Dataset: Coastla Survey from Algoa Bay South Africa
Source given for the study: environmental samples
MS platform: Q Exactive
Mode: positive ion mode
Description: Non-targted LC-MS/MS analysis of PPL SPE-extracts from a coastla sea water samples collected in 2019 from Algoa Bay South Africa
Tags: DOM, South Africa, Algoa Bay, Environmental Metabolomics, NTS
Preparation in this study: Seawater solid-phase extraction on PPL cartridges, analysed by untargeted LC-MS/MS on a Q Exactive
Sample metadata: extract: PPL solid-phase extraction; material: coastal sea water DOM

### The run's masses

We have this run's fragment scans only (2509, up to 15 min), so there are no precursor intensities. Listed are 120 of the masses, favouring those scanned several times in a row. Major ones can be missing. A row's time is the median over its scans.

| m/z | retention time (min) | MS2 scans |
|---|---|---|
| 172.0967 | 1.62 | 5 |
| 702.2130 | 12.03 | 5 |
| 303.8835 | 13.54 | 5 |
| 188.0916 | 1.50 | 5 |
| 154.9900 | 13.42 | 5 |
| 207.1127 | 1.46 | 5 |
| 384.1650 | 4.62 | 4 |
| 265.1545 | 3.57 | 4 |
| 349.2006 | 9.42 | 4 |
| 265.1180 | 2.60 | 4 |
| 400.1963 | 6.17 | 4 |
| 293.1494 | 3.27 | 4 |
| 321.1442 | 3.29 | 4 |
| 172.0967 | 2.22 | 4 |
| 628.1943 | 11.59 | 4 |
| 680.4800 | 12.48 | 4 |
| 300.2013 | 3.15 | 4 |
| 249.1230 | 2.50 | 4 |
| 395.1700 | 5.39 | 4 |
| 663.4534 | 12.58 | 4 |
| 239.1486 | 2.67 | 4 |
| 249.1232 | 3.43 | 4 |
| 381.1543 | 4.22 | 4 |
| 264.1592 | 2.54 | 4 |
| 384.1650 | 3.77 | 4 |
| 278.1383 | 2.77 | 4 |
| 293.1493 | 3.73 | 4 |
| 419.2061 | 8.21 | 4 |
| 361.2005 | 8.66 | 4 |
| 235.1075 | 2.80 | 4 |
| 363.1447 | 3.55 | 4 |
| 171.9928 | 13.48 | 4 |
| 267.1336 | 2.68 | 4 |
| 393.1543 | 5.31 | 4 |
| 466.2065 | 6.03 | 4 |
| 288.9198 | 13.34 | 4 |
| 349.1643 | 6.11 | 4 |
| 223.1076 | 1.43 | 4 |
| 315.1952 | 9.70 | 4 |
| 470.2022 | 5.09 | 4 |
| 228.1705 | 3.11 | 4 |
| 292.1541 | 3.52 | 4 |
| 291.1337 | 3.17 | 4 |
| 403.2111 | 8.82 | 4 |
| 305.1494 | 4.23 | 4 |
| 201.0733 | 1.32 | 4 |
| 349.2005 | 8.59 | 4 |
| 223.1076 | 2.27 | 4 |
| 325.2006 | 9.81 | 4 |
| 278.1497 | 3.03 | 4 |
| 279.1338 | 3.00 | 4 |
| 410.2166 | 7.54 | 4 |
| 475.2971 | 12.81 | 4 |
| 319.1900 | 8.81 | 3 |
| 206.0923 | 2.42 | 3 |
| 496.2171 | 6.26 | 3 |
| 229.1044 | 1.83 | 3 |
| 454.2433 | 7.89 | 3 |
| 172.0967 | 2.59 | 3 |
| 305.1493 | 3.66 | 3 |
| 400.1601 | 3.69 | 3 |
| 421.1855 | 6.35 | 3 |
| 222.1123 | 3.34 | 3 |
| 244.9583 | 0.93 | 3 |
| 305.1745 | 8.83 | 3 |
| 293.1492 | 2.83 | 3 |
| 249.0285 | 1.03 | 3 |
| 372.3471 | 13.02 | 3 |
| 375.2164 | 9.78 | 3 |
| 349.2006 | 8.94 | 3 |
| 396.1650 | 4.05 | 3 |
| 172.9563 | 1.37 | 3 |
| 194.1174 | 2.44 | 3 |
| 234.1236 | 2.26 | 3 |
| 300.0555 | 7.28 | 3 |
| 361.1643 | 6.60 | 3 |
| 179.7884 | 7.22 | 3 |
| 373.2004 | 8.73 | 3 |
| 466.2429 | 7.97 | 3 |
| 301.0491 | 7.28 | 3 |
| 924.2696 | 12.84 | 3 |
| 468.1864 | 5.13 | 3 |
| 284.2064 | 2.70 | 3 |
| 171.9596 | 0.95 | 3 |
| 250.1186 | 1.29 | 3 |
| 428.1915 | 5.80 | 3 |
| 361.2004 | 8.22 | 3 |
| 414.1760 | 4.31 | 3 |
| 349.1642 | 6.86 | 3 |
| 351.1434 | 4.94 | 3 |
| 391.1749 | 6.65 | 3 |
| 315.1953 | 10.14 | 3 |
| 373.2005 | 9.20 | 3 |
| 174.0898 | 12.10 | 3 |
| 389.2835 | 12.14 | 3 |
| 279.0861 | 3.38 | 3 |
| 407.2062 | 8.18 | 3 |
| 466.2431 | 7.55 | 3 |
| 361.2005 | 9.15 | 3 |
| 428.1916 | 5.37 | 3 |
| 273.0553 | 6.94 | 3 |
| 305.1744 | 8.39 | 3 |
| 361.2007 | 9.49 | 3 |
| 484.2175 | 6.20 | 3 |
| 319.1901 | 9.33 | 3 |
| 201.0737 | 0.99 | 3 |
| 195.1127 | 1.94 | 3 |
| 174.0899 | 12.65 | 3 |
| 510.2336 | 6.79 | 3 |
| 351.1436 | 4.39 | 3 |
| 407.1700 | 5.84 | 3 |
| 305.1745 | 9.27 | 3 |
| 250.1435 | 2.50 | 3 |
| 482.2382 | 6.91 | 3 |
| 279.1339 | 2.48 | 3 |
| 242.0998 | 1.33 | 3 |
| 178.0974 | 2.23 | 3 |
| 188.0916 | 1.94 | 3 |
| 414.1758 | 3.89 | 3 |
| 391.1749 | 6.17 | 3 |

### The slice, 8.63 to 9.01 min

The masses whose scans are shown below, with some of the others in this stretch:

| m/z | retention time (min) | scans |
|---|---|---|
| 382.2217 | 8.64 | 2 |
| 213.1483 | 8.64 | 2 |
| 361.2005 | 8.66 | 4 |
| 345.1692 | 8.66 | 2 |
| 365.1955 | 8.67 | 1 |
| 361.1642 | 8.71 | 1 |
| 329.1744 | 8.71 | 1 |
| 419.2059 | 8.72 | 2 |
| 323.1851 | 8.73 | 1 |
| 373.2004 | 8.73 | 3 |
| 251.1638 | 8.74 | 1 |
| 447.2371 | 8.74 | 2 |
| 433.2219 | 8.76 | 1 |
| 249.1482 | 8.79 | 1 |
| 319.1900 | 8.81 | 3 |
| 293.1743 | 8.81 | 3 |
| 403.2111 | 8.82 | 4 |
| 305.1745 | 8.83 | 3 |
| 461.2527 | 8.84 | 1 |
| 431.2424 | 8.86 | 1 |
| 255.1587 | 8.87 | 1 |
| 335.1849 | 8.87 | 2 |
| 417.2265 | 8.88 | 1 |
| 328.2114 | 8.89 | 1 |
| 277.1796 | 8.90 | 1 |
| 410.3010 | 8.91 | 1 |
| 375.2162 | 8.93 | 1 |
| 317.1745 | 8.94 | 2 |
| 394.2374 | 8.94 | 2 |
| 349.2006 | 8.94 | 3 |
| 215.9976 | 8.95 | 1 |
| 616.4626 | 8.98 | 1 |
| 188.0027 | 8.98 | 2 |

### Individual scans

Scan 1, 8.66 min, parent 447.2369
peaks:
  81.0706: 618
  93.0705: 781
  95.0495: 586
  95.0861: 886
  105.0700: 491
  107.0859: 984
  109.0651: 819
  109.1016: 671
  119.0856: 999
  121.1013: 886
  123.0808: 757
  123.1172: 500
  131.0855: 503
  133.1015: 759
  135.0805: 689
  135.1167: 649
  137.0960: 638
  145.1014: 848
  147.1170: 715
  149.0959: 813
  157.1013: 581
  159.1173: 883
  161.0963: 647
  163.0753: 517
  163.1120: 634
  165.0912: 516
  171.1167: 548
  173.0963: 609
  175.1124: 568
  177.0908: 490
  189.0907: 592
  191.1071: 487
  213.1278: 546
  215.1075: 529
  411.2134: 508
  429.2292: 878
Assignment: Ion formula C25H35O7+; adduct and structure open.
Peak formulas, by exact mass:
215.1075 C14H15O2+
213.1278 C15H17O+
191.1071 C12H15O2+
189.0907 C12H13O2+
177.0908 C11H13O2+
175.1124 C12H15O+
171.1167 C13H15+
165.0912 C10H13O2+
163.1120 C11H15O+
163.0753 C10H11O2+
147.1170 C11H15+
137.0960 C9H13O+
135.1167 C10H15+
131.0855 C10H11+
123.1172 C9H15+
119.0856 C9H11+
109.1016 C8H13+
109.0651 C7H9O+
107.0859 C8H11+
105.0700 C8H9+
95.0861 C7H11+
95.0495 C6H7O+
93.0705 C7H9+
81.0706 C6H9+

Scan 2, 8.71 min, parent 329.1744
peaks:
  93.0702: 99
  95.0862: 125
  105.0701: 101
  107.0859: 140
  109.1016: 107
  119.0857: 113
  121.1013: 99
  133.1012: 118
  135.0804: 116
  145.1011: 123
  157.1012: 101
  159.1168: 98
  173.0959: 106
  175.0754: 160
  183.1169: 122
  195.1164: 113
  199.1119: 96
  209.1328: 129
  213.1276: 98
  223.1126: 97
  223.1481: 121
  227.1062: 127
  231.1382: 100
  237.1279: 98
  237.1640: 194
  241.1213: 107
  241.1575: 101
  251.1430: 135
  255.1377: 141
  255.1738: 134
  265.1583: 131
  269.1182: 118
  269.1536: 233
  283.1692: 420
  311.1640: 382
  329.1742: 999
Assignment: Ion formula C20H25O4+; adduct and structure open.
Peak formulas, by exact mass:
329.1742 precursor
311.1640 C20H23O3+ loss of H2O
283.1692 C19H23O2+ loss of CH2O2
269.1536 C18H21O2+ loss of C2H4O2
269.1182 C17H17O3+ loss of C3H8O
265.1583 C19H21O+ loss of CH2O2 + H2O
255.1738 C18H23O+ loss of C2H2O3
255.1377 C17H19O2+ loss of C3H6O2
251.1430 C18H19O+ loss of C2H6O3
237.1640 C18H21+ loss of C2H4O4
237.1279 C17H17O+ loss of C3H8O3
231.1382 C15H19O2+ loss of C5H6O2
227.1062 C15H15O2+ loss of C5H10O2
223.1481 C17H19+ loss of C3H6O4
223.1126 C16H15O+ loss of C4H10O3
213.1276 C15H17O+ loss of C5H8O3
209.1328 C16H17+ loss of C4H8O4
199.1119 C14H15O+ loss of C6H10O3
195.1164 C15H15+ loss of C5H10O4
183.1169 C14H15+ loss of C6H10O4
175.0754 C11H11O2+ loss of C9H14O2
119.0857 C9H11+
109.1016 C8H13+
107.0859 C8H11+
105.0701 C8H9+
95.0862 C7H11+
93.0702 C7H9+

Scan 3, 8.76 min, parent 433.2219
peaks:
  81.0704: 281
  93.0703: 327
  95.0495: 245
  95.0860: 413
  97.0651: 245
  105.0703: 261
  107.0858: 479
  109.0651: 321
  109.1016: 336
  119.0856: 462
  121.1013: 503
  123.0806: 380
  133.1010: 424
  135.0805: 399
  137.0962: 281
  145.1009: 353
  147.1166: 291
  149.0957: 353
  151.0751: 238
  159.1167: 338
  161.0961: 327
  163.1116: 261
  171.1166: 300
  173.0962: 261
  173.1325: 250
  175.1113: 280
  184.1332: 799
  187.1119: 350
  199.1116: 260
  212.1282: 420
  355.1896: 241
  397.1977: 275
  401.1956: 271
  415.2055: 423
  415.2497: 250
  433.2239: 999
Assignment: Ion C24H33O7+, likely [M+H]+ of C24H32O7; structure open.
Peak formulas, by exact mass:
433.2239 precursor
401.1956 C23H29O6+ loss of CH4O
355.1896 C22H27O4+ loss of C2H6O3
199.1116 C14H15O+
187.1119 C13H15O+
175.1113 C12H15O+
173.1325 C13H17+
171.1166 C13H15+
163.1116 C11H15O+
151.0751 C9H11O2+
147.1166 C11H15+
137.0962 C9H13O+
119.0856 C9H11+
109.1016 C8H13+
109.0651 C7H9O+
107.0858 C8H11+
105.0703 C8H9+
97.0651 C6H9O+
95.0860 C7H11+
95.0495 C6H7O+
93.0703 C7H9+
81.0704 C6H9+

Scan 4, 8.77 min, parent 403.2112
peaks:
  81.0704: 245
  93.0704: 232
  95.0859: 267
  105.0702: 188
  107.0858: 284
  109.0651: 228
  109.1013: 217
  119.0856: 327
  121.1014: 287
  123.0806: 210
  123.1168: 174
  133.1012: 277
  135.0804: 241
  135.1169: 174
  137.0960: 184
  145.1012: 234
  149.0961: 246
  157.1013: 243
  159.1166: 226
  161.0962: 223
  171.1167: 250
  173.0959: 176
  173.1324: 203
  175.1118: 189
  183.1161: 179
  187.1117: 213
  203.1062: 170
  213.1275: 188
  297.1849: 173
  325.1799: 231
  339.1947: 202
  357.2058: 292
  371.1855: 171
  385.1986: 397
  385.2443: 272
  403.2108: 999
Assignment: Ion formula C23H31O6+; adduct and structure open.
Peak formulas, by exact mass:
403.2108 precursor
371.1855 C22H27O5+ loss of CH4O
357.2058 C22H29O4+ loss of CH2O2
325.1799 C21H25O3+ loss of C2H6O3
297.1849 C20H25O2+ loss of C3H6O4
213.1275 C15H17O+ loss of C8H14O5
203.1062 C13H15O2+
187.1117 C13H15O+
183.1161 C14H15+
175.1118 C12H15O+
173.1324 C13H17+
171.1167 C13H15+
137.0960 C9H13O+
135.1169 C10H15+
123.1168 C9H15+
119.0856 C9H11+
109.1013 C8H13+
109.0651 C7H9O+
107.0858 C8H11+
105.0702 C8H9+
95.0859 C7H11+
93.0704 C7H9+
81.0704 C6H9+

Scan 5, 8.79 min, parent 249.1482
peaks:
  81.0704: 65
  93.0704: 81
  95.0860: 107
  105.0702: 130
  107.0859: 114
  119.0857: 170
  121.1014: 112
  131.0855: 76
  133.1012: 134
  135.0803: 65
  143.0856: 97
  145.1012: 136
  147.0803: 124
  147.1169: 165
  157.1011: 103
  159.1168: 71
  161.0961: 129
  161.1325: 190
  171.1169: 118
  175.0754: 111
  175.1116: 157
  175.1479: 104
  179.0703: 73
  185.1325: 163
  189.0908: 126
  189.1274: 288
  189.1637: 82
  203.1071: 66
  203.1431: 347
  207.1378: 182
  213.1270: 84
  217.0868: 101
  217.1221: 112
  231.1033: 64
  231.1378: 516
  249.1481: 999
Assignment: Ion formula C15H21O3+; adduct and structure open.
Peak formulas, by exact mass:
249.1481 precursor
231.1378 C15H19O2+ loss of H2O
217.1221 C14H17O2+ loss of CH4O
213.1270 C15H17O+ loss of 2 H2O
207.1378 C13H19O2+ loss of C2H2O
203.1431 C14H19O+ loss of CH2O2
203.1071 C13H15O2+ loss of C2H6O
189.1274 C13H17O+ loss of C2H4O2
189.0908 C12H13O2+ loss of C3H8O
185.1325 C14H17+ loss of CH2O2 + H2O
179.0703 C10H11O3+ loss of C5H10
175.1479 C13H19+ loss of C2H2O3
175.1116 C12H15O+ loss of C3H6O2
175.0754 C11H11O2+ loss of C4H10O
171.1169 C13H15+ loss of C2H6O3
161.1325 C12H17+ loss of C3H4O3
147.1169 C11H15+ loss of C4H6O3
147.0803 C10H11O+ loss of C5H10O2
143.0856 C11H11+ loss of C4H10O3
131.0855 C10H11+ loss of C5H10O3
119.0857 C9H11+ loss of C6H10O3
107.0859 C8H11+ loss of C7H10O3
105.0702 C8H9+ loss of C7H12O3
95.0860 C7H11+ loss of C8H10O3
93.0704 C7H9+ loss of C8H12O3
81.0704 C6H9+ loss of C9H12O3

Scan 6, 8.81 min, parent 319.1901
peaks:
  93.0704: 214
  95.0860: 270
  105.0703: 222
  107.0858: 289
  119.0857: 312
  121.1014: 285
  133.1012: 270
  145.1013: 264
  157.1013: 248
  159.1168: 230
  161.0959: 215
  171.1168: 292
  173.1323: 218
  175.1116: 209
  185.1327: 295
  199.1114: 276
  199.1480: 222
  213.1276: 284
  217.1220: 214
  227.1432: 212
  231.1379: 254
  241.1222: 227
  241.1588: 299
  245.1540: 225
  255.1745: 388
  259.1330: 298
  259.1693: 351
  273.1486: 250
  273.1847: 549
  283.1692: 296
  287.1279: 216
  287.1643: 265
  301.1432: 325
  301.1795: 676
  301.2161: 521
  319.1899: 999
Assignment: Ion formula C19H27O4+; adduct and structure open.
Peak formulas, by exact mass:
319.1899 precursor
301.1795 C19H25O3+ loss of H2O
287.1643 C18H23O3+ loss of CH4O
283.1692 C19H23O2+ loss of 2 H2O
273.1847 C18H25O2+ loss of CH2O2
273.1486 C17H21O3+ loss of C2H6O
259.1693 C17H23O2+ loss of C2H4O2
259.1330 C16H19O3+ loss of C3H8O
255.1745 C18H23O+ loss of CH2O2 + H2O
245.1540 C16H21O2+ loss of C3H6O2
241.1588 C17H21O+ loss of C2H6O3
241.1222 C16H17O2+
231.1379 C15H19O2+ loss of C4H8O2
227.1432 C16H19O+ loss of C3H8O3
217.1220 C14H17O2+ loss of C5H10O2
213.1276 C15H17O+ loss of C4H10O3
199.1480 C15H19+ loss of C4H8O4
199.1114 C14H15O+ loss of C5H12O3
185.1327 C14H17+ loss of C5H10O4
175.1116 C12H15O+ loss of C7H12O3
173.1323 C13H17+ loss of C6H10O4
171.1168 C13H15+ loss of C6H12O4
119.0857 C9H11+
107.0858 C8H11+
105.0703 C8H9+
95.0860 C7H11+
93.0704 C7H9+

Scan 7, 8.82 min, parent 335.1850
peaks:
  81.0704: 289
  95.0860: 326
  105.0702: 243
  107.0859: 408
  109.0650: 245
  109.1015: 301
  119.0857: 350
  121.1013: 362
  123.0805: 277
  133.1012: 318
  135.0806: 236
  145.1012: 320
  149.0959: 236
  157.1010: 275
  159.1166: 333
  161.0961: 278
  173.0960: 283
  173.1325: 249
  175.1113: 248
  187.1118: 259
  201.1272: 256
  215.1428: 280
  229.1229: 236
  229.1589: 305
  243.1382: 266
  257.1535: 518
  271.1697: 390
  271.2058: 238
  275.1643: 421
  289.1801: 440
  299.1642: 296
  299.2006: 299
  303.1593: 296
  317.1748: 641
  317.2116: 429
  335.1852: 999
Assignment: Ion formula C19H27O5+; adduct and structure open.
Peak formulas, by exact mass:
335.1852 precursor
317.1748 C19H25O4+ loss of H2O
303.1593 C18H23O4+ loss of CH4O
299.1642 C19H23O3+ loss of 2 H2O
289.1801 C18H25O3+ loss of CH2O2
275.1643 C17H23O3+ loss of C2H4O2
271.1697 C18H23O2+ loss of CH2O2 + H2O
257.1535 C17H21O2+ loss of C2H6O3
243.1382 C16H19O2+ loss of C3H8O3
229.1589 C16H21O+ loss of C3H6O4
229.1229 C15H17O2+ loss of C4H10O3
215.1428 C15H19O+ loss of C4H8O4
201.1272 C14H17O+ loss of C5H10O4
187.1118 C13H15O+ loss of C6H12O4
175.1113 C12H15O+ loss of C7H12O4
173.1325 C13H17+ loss of C6H10O5
119.0857 C9H11+
109.1015 C8H13+
109.0650 C7H9O+
107.0859 C8H11+
105.0702 C8H9+
95.0860 C7H11+
81.0704 C6H9+

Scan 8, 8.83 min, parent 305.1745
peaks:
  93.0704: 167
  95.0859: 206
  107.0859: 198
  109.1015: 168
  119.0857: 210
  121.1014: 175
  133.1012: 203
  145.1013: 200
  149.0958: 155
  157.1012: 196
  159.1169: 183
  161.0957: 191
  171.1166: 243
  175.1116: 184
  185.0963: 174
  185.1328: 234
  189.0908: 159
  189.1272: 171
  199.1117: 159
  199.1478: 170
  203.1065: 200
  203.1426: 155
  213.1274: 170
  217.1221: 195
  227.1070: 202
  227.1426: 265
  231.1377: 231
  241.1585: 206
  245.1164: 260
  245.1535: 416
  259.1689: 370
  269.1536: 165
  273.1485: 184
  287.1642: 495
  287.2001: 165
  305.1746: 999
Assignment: Ion formula C18H25O4+; adduct and structure open.
Peak formulas, by exact mass:
305.1746 precursor
287.1642 C18H23O3+ loss of H2O
273.1485 C17H21O3+ loss of CH4O
269.1536 C18H21O2+ loss of 2 H2O
259.1689 C17H23O2+ loss of CH2O2
245.1535 C16H21O2+ loss of C2H4O2
245.1164 C15H17O3+ loss of C3H8O
241.1585 C17H21O+ loss of CH2O2 + H2O
231.1377 C15H19O2+ loss of C3H6O2
227.1426 C16H19O+ loss of C2H6O3
227.1070 C15H15O2+
217.1221 C14H17O2+ loss of C4H8O2
213.1274 C15H17O+ loss of C3H8O3
203.1426 C14H19O+ loss of C4H6O3
203.1065 C13H15O2+ loss of C5H10O2
199.1478 C15H19+ loss of C3H6O4
199.1117 C14H15O+ loss of C4H10O3
189.1272 C13H17O+ loss of C5H8O3
189.0908 C12H13O2+ loss of C6H12O2
185.1328 C14H17+ loss of C4H8O4
185.0963 C13H13O+ loss of C5H12O3
175.1116 C12H15O+ loss of C6H10O3
171.1166 C13H15+ loss of C5H10O4
119.0857 C9H11+ loss of C9H14O4
109.1015 C8H13+ loss of C10H12O4
107.0859 C8H11+ loss of C10H14O4
95.0859 C7H11+
93.0704 C7H9+

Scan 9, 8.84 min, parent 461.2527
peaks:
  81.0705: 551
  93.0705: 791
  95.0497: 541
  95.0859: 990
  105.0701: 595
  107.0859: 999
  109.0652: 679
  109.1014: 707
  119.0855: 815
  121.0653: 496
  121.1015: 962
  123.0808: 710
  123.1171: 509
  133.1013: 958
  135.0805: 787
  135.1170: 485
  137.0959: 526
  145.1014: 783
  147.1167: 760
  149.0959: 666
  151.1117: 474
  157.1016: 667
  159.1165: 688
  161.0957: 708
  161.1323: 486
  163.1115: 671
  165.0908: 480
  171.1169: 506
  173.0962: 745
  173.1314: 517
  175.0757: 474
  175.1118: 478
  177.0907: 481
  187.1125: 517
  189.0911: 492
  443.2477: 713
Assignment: Ion formula C26H37O7+; adduct and structure open.
Peak formulas, by exact mass:
189.0911 C12H13O2+
187.1125 C13H15O+
177.0907 C11H13O2+
175.1118 C12H15O+
175.0757 C11H11O2+
171.1169 C13H15+
165.0908 C10H13O2+
163.1115 C11H15O+
161.1323 C12H17+
151.1117 C10H15O+
147.1167 C11H15+
137.0959 C9H13O+
135.1170 C10H15+
123.1171 C9H15+
121.0653 C8H9O+
119.0855 C9H11+
109.1014 C8H13+
109.0652 C7H9O+
107.0859 C8H11+
105.0701 C8H9+
95.0859 C7H11+
95.0497 C6H7O+
93.0705 C7H9+
81.0705 C6H9+

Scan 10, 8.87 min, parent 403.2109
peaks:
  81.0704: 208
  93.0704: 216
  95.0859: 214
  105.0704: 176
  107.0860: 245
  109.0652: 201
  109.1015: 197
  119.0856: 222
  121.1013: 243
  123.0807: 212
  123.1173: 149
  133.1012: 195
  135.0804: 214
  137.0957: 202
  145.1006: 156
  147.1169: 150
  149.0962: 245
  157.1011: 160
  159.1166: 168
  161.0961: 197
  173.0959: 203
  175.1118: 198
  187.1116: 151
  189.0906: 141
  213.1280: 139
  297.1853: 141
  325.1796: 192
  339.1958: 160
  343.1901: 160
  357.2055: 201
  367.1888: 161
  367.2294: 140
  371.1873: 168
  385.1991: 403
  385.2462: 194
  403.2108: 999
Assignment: Ion formula C23H31O6+; adduct and structure open.
Peak formulas, by exact mass:
403.2108 precursor
357.2055 C22H29O4+ loss of CH2O2
343.1901 C21H27O4+ loss of C2H4O2
339.1958 C22H27O3+ loss of CH2O2 + H2O
325.1796 C21H25O3+ loss of C2H6O3
297.1853 C20H25O2+ loss of C3H6O4
213.1280 C15H17O+ loss of C8H14O5
189.0906 C12H13O2+
187.1116 C13H15O+
175.1118 C12H15O+
147.1169 C11H15+
137.0957 C9H13O+
123.1173 C9H15+
119.0856 C9H11+
109.1015 C8H13+
109.0652 C7H9O+
107.0860 C8H11+
105.0704 C8H9+
95.0859 C7H11+
93.0704 C7H9+
81.0704 C6H9+

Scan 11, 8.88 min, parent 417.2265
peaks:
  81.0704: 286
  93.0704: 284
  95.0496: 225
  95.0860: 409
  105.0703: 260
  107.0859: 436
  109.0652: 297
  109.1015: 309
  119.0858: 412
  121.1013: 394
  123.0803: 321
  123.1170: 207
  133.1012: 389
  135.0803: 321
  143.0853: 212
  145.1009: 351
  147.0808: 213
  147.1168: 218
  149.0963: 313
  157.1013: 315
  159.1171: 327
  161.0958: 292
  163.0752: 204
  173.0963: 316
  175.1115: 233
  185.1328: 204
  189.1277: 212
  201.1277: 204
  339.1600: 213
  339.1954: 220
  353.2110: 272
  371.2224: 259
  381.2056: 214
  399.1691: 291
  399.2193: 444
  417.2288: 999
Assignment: Ion formula C24H33O6+; adduct and structure open.
Peak formulas, by exact mass:
417.2288 precursor
381.2056 C24H29O4+ loss of 2 H2O
371.2224 C23H31O4+ loss of CH2O2
353.2110 C23H29O3+ loss of CH2O2 + H2O
339.1954 C22H27O3+ loss of C2H6O3
339.1600 C21H23O4+
201.1277 C14H17O+
189.1277 C13H17O+
185.1328 C14H17+
175.1115 C12H15O+
163.0752 C10H11O2+
147.1168 C11H15+
147.0808 C10H11O+
143.0853 C11H11+
123.1170 C9H15+
119.0858 C9H11+
109.1015 C8H13+
109.0652 C7H9O+
107.0859 C8H11+
105.0703 C8H9+
95.0860 C7H11+
95.0496 C6H7O+
93.0704 C7H9+
81.0704 C6H9+

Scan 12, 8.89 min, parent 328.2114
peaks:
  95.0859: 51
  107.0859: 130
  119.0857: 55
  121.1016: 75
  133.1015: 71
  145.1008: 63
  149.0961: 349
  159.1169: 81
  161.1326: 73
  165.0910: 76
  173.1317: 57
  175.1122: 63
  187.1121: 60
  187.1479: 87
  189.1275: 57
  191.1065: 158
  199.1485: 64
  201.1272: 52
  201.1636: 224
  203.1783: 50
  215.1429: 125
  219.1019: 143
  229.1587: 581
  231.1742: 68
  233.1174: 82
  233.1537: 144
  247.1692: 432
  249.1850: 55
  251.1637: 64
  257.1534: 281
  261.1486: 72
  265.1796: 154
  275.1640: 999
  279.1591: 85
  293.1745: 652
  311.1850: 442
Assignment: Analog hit: Isolactarorufin | CC1(C)CC2C(C1)C(C)(O)C13CC1(COC3=O)C2O | [M+NH4]+ | delta +44.0262 | +C2H4O. That gives C17H26O5 ([M+NH4]+). The link is tentative.
Peak formulas, by exact mass:
311.1850 C17H27O5+ loss of NH3
293.1745 C17H25O4+ loss of H2O + NH3
275.1640 C17H23O3+ loss of 2 H2O + NH3
265.1796 C16H25O3+ loss of CH5NO2
257.1534 C17H21O2+
247.1692 C16H23O2+
233.1537 C15H21O2+
229.1587 C16H21O+
215.1429 C15H19O+
201.1272 C14H17O+
175.1122 C12H15O+
165.0910 C10H13O2+ loss of C7H17NO3
161.1326 C12H17+ loss of C5H13NO5
119.0857 C9H11+
107.0859 C8H11+
95.0859 C7H11+

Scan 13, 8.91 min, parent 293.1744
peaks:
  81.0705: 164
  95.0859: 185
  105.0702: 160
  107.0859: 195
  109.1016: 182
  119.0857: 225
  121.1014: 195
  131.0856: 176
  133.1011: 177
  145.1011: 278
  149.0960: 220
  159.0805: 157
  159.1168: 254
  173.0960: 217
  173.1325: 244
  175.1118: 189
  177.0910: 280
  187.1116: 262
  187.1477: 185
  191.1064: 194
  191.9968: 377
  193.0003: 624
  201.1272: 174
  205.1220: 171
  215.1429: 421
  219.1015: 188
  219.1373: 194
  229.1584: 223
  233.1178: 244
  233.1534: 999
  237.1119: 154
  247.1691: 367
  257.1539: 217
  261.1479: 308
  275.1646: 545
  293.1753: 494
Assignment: Ion formula C17H25O4+; adduct and structure open.
Peak formulas, by exact mass:
293.1753 precursor
275.1646 C17H23O3+ loss of H2O
261.1479 C16H21O3+ loss of CH4O
257.1539 C17H21O2+ loss of 2 H2O
247.1691 C16H23O2+ loss of CH2O2
237.1119 C13H17O4+ loss of C4H8
233.1534 C15H21O2+ loss of C2H4O2
233.1178 C14H17O3+ loss of C3H8O
229.1584 C16H21O+ loss of CH2O2 + H2O
219.1373 C14H19O2+ loss of C3H6O2
219.1015 C13H15O3+ loss of C4H10O
215.1429 C15H19O+ loss of C2H6O3
205.1220 C13H17O2+ loss of C4H8O2
201.1272 C14H17O+ loss of C3H8O3
191.1064 C12H15O2+ loss of C5H10O2
187.1477 C14H19+ loss of C3H6O4
187.1116 C13H15O+ loss of C4H10O3
177.0910 C11H13O2+ loss of C6H12O2
175.1118 C12H15O+ loss of C5H10O3
173.1325 C13H17+ loss of C4H8O4
159.0805 C11H11O+ loss of C6H14O3
131.0856 C10H11+ loss of C7H14O4
119.0857 C9H11+ loss of C8H14O4
109.1016 C8H13+ loss of C9H12O4
107.0859 C8H11+ loss of C9H14O4
105.0702 C8H9+ loss of C9H16O4
95.0859 C7H11+ loss of C10H14O4
81.0705 C6H9+

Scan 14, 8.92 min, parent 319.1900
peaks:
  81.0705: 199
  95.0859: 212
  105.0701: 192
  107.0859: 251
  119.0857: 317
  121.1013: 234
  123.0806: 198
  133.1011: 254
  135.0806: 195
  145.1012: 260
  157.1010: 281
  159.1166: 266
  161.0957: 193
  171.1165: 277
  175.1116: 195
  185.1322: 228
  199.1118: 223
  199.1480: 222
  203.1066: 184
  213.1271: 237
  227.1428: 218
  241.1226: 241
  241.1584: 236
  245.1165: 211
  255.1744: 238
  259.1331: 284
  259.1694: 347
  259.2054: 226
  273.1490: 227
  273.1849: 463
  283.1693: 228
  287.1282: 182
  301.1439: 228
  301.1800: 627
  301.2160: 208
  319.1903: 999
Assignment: Level 3: related to the [M+H]+ ion of parthenolide, C=C1C(=O)OC2C1CCC(C)=CCCC1(C)OC21, with +C4H6O (+70.0419 Da). Formula C19H26O4, [M+H]+. The link is tentative.
Peak formulas, by exact mass:
319.1903 precursor
301.1800 C19H25O3+ loss of H2O
283.1693 C19H23O2+ loss of 2 H2O
273.1849 C18H25O2+ loss of CH2O2
273.1490 C17H21O3+ loss of C2H6O
259.1694 C17H23O2+ loss of C2H4O2
259.1331 C16H19O3+ loss of C3H8O
255.1744 C18H23O+ loss of CH2O2 + H2O
245.1165 C15H17O3+ loss of C4H10O
241.1584 C17H21O+ loss of C2H6O3
241.1226 C16H17O2+
227.1428 C16H19O+ loss of C3H8O3
213.1271 C15H17O+ loss of C4H10O3
203.1066 C13H15O2+ loss of C6H12O2
199.1118 C14H15O+ loss of C5H12O3
185.1322 C14H17+ loss of C5H10O4
175.1116 C12H15O+ loss of C7H12O3
171.1165 C13H15+ loss of C6H12O4
119.0857 C9H11+
107.0859 C8H11+
105.0701 C8H9+
95.0859 C7H11+
81.0705 C6H9+

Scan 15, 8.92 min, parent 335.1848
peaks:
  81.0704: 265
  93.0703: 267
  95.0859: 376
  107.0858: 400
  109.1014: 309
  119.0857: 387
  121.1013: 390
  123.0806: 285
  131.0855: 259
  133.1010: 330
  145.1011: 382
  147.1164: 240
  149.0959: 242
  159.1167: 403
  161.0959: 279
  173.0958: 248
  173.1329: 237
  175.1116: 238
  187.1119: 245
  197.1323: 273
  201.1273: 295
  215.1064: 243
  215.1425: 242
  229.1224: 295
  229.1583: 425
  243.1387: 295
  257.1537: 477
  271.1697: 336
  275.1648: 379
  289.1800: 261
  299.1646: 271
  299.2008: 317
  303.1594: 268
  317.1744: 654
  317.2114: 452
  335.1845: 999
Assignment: Ion formula C19H27O5+; adduct and structure open.
Peak formulas, by exact mass:
335.1845 precursor
317.1744 C19H25O4+ loss of H2O
303.1594 C18H23O4+ loss of CH4O
299.1646 C19H23O3+ loss of 2 H2O
289.1800 C18H25O3+ loss of CH2O2
275.1648 C17H23O3+ loss of C2H4O2
271.1697 C18H23O2+ loss of CH2O2 + H2O
257.1537 C17H21O2+ loss of C2H6O3
243.1387 C16H19O2+ loss of C3H8O3
229.1583 C16H21O+ loss of C3H6O4
229.1224 C15H17O2+ loss of C4H10O3
215.1425 C15H19O+ loss of C4H8O4
215.1064 C14H15O2+ loss of C5H12O3
201.1273 C14H17O+ loss of C5H10O4
197.1323 C15H17+ loss of C4H10O5
187.1119 C13H15O+ loss of C6H12O4
175.1116 C12H15O+ loss of C7H12O4
173.1329 C13H17+ loss of C6H10O5
147.1164 C11H15+ loss of C8H12O5
131.0855 C10H11+
119.0857 C9H11+
109.1014 C8H13+
107.0858 C8H11+
95.0859 C7H11+
93.0703 C7H9+
81.0704 C6H9+

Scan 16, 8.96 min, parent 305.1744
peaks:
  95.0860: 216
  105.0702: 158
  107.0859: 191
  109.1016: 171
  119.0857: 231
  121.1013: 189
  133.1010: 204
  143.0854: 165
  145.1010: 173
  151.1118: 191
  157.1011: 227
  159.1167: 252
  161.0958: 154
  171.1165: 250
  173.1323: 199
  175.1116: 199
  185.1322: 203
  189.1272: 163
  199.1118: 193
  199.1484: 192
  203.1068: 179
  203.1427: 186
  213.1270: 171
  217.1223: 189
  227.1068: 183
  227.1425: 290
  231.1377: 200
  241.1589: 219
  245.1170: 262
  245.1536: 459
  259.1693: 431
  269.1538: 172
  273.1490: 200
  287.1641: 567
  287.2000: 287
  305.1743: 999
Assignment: Ion formula C18H25O4+; adduct and structure open.
Peak formulas, by exact mass:
305.1743 precursor
287.1641 C18H23O3+ loss of H2O
273.1490 C17H21O3+ loss of CH4O
269.1538 C18H21O2+ loss of 2 H2O
259.1693 C17H23O2+ loss of CH2O2
245.1536 C16H21O2+ loss of C2H4O2
245.1170 C15H17O3+ loss of C3H8O
241.1589 C17H21O+ loss of CH2O2 + H2O
231.1377 C15H19O2+ loss of C3H6O2
227.1425 C16H19O+ loss of C2H6O3
227.1068 C15H15O2+
217.1223 C14H17O2+ loss of C4H8O2
213.1270 C15H17O+ loss of C3H8O3
203.1427 C14H19O+ loss of C4H6O3
203.1068 C13H15O2+ loss of C5H10O2
199.1484 C15H19+ loss of C3H6O4
199.1118 C14H15O+ loss of C4H10O3
189.1272 C13H17O+ loss of C5H8O3
185.1322 C14H17+ loss of C4H8O4
175.1116 C12H15O+ loss of C6H10O3
173.1323 C13H17+ loss of C5H8O4
171.1165 C13H15+ loss of C5H10O4
151.1118 C10H15O+ loss of C8H10O3
143.0854 C11H11+ loss of C7H14O4
119.0857 C9H11+ loss of C9H14O4
109.1016 C8H13+ loss of C10H12O4
107.0859 C8H11+ loss of C10H14O4
105.0702 C8H9+
95.0860 C7H11+

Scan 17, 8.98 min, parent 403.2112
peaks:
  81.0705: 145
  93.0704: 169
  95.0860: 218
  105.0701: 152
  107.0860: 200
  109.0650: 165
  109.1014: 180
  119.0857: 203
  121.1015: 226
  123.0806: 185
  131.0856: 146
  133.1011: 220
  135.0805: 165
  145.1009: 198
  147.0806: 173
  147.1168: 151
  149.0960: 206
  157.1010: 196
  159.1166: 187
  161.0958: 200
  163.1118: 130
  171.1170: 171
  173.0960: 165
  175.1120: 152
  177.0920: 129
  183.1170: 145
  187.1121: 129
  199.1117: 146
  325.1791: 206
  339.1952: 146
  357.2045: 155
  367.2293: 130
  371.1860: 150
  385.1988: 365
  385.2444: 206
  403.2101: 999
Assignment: Ion formula C23H31O6+; adduct and structure open.
Peak formulas, by exact mass:
403.2101 precursor
371.1860 C22H27O5+ loss of CH4O
339.1952 C22H27O3+ loss of CH2O2 + H2O
199.1117 C14H15O+
187.1121 C13H15O+
183.1170 C14H15+
177.0920 C11H13O2+
175.1120 C12H15O+
171.1170 C13H15+
163.1118 C11H15O+
147.1168 C11H15+
147.0806 C10H11O+
131.0856 C10H11+
119.0857 C9H11+
109.1014 C8H13+
109.0650 C7H9O+
107.0860 C8H11+
105.0701 C8H9+
95.0860 C7H11+
93.0704 C7H9+
81.0705 C6H9+

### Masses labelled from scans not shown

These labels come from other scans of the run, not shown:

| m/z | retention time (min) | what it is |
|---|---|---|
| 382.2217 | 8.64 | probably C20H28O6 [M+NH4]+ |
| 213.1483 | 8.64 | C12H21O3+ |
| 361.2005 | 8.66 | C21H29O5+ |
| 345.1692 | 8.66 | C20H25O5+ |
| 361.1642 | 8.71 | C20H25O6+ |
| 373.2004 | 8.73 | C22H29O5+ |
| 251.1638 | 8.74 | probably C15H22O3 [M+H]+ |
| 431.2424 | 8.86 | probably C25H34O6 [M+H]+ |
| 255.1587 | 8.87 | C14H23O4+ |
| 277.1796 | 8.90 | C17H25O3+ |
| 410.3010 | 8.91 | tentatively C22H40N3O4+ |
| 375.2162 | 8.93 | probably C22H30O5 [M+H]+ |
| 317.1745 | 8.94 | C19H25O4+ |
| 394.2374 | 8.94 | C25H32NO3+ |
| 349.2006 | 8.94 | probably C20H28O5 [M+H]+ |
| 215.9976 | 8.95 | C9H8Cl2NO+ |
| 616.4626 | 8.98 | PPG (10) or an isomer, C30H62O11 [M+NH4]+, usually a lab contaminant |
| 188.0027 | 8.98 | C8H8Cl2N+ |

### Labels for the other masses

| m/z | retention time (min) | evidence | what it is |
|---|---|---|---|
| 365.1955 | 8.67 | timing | probably [M+H]+ of the molecule that gives 382.2217 (C20H28O6) |
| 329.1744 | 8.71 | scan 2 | C20H25O4+ |
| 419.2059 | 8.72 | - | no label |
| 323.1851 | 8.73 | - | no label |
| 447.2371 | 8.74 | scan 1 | C25H35O7+ |
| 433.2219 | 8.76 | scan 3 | probably C24H32O7 [M+H]+ |
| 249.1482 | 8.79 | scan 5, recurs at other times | C15H21O3+ (perhaps background, or a peak's tail) |
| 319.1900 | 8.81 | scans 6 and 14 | probably C19H26O4 [M+H]+ |
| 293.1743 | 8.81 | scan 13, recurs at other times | C17H25O4+ (perhaps background, or a peak's tail) |
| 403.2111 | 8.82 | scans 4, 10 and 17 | C23H31O6+ |
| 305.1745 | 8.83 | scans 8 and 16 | C18H25O4+ |
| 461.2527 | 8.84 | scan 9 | C26H37O7+ |
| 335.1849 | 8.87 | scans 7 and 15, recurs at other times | C19H27O5+ (perhaps background, or a peak's tail) |
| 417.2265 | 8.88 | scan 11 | C24H33O6+ |
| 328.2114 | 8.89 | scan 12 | probably C17H26O5 [M+NH4]+ |

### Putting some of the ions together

- At 8.64 min, 2 masses probably come from one molecule, C20H28O6: 382.2217 [M+NH4]+ and 365.1955 [M+H]+.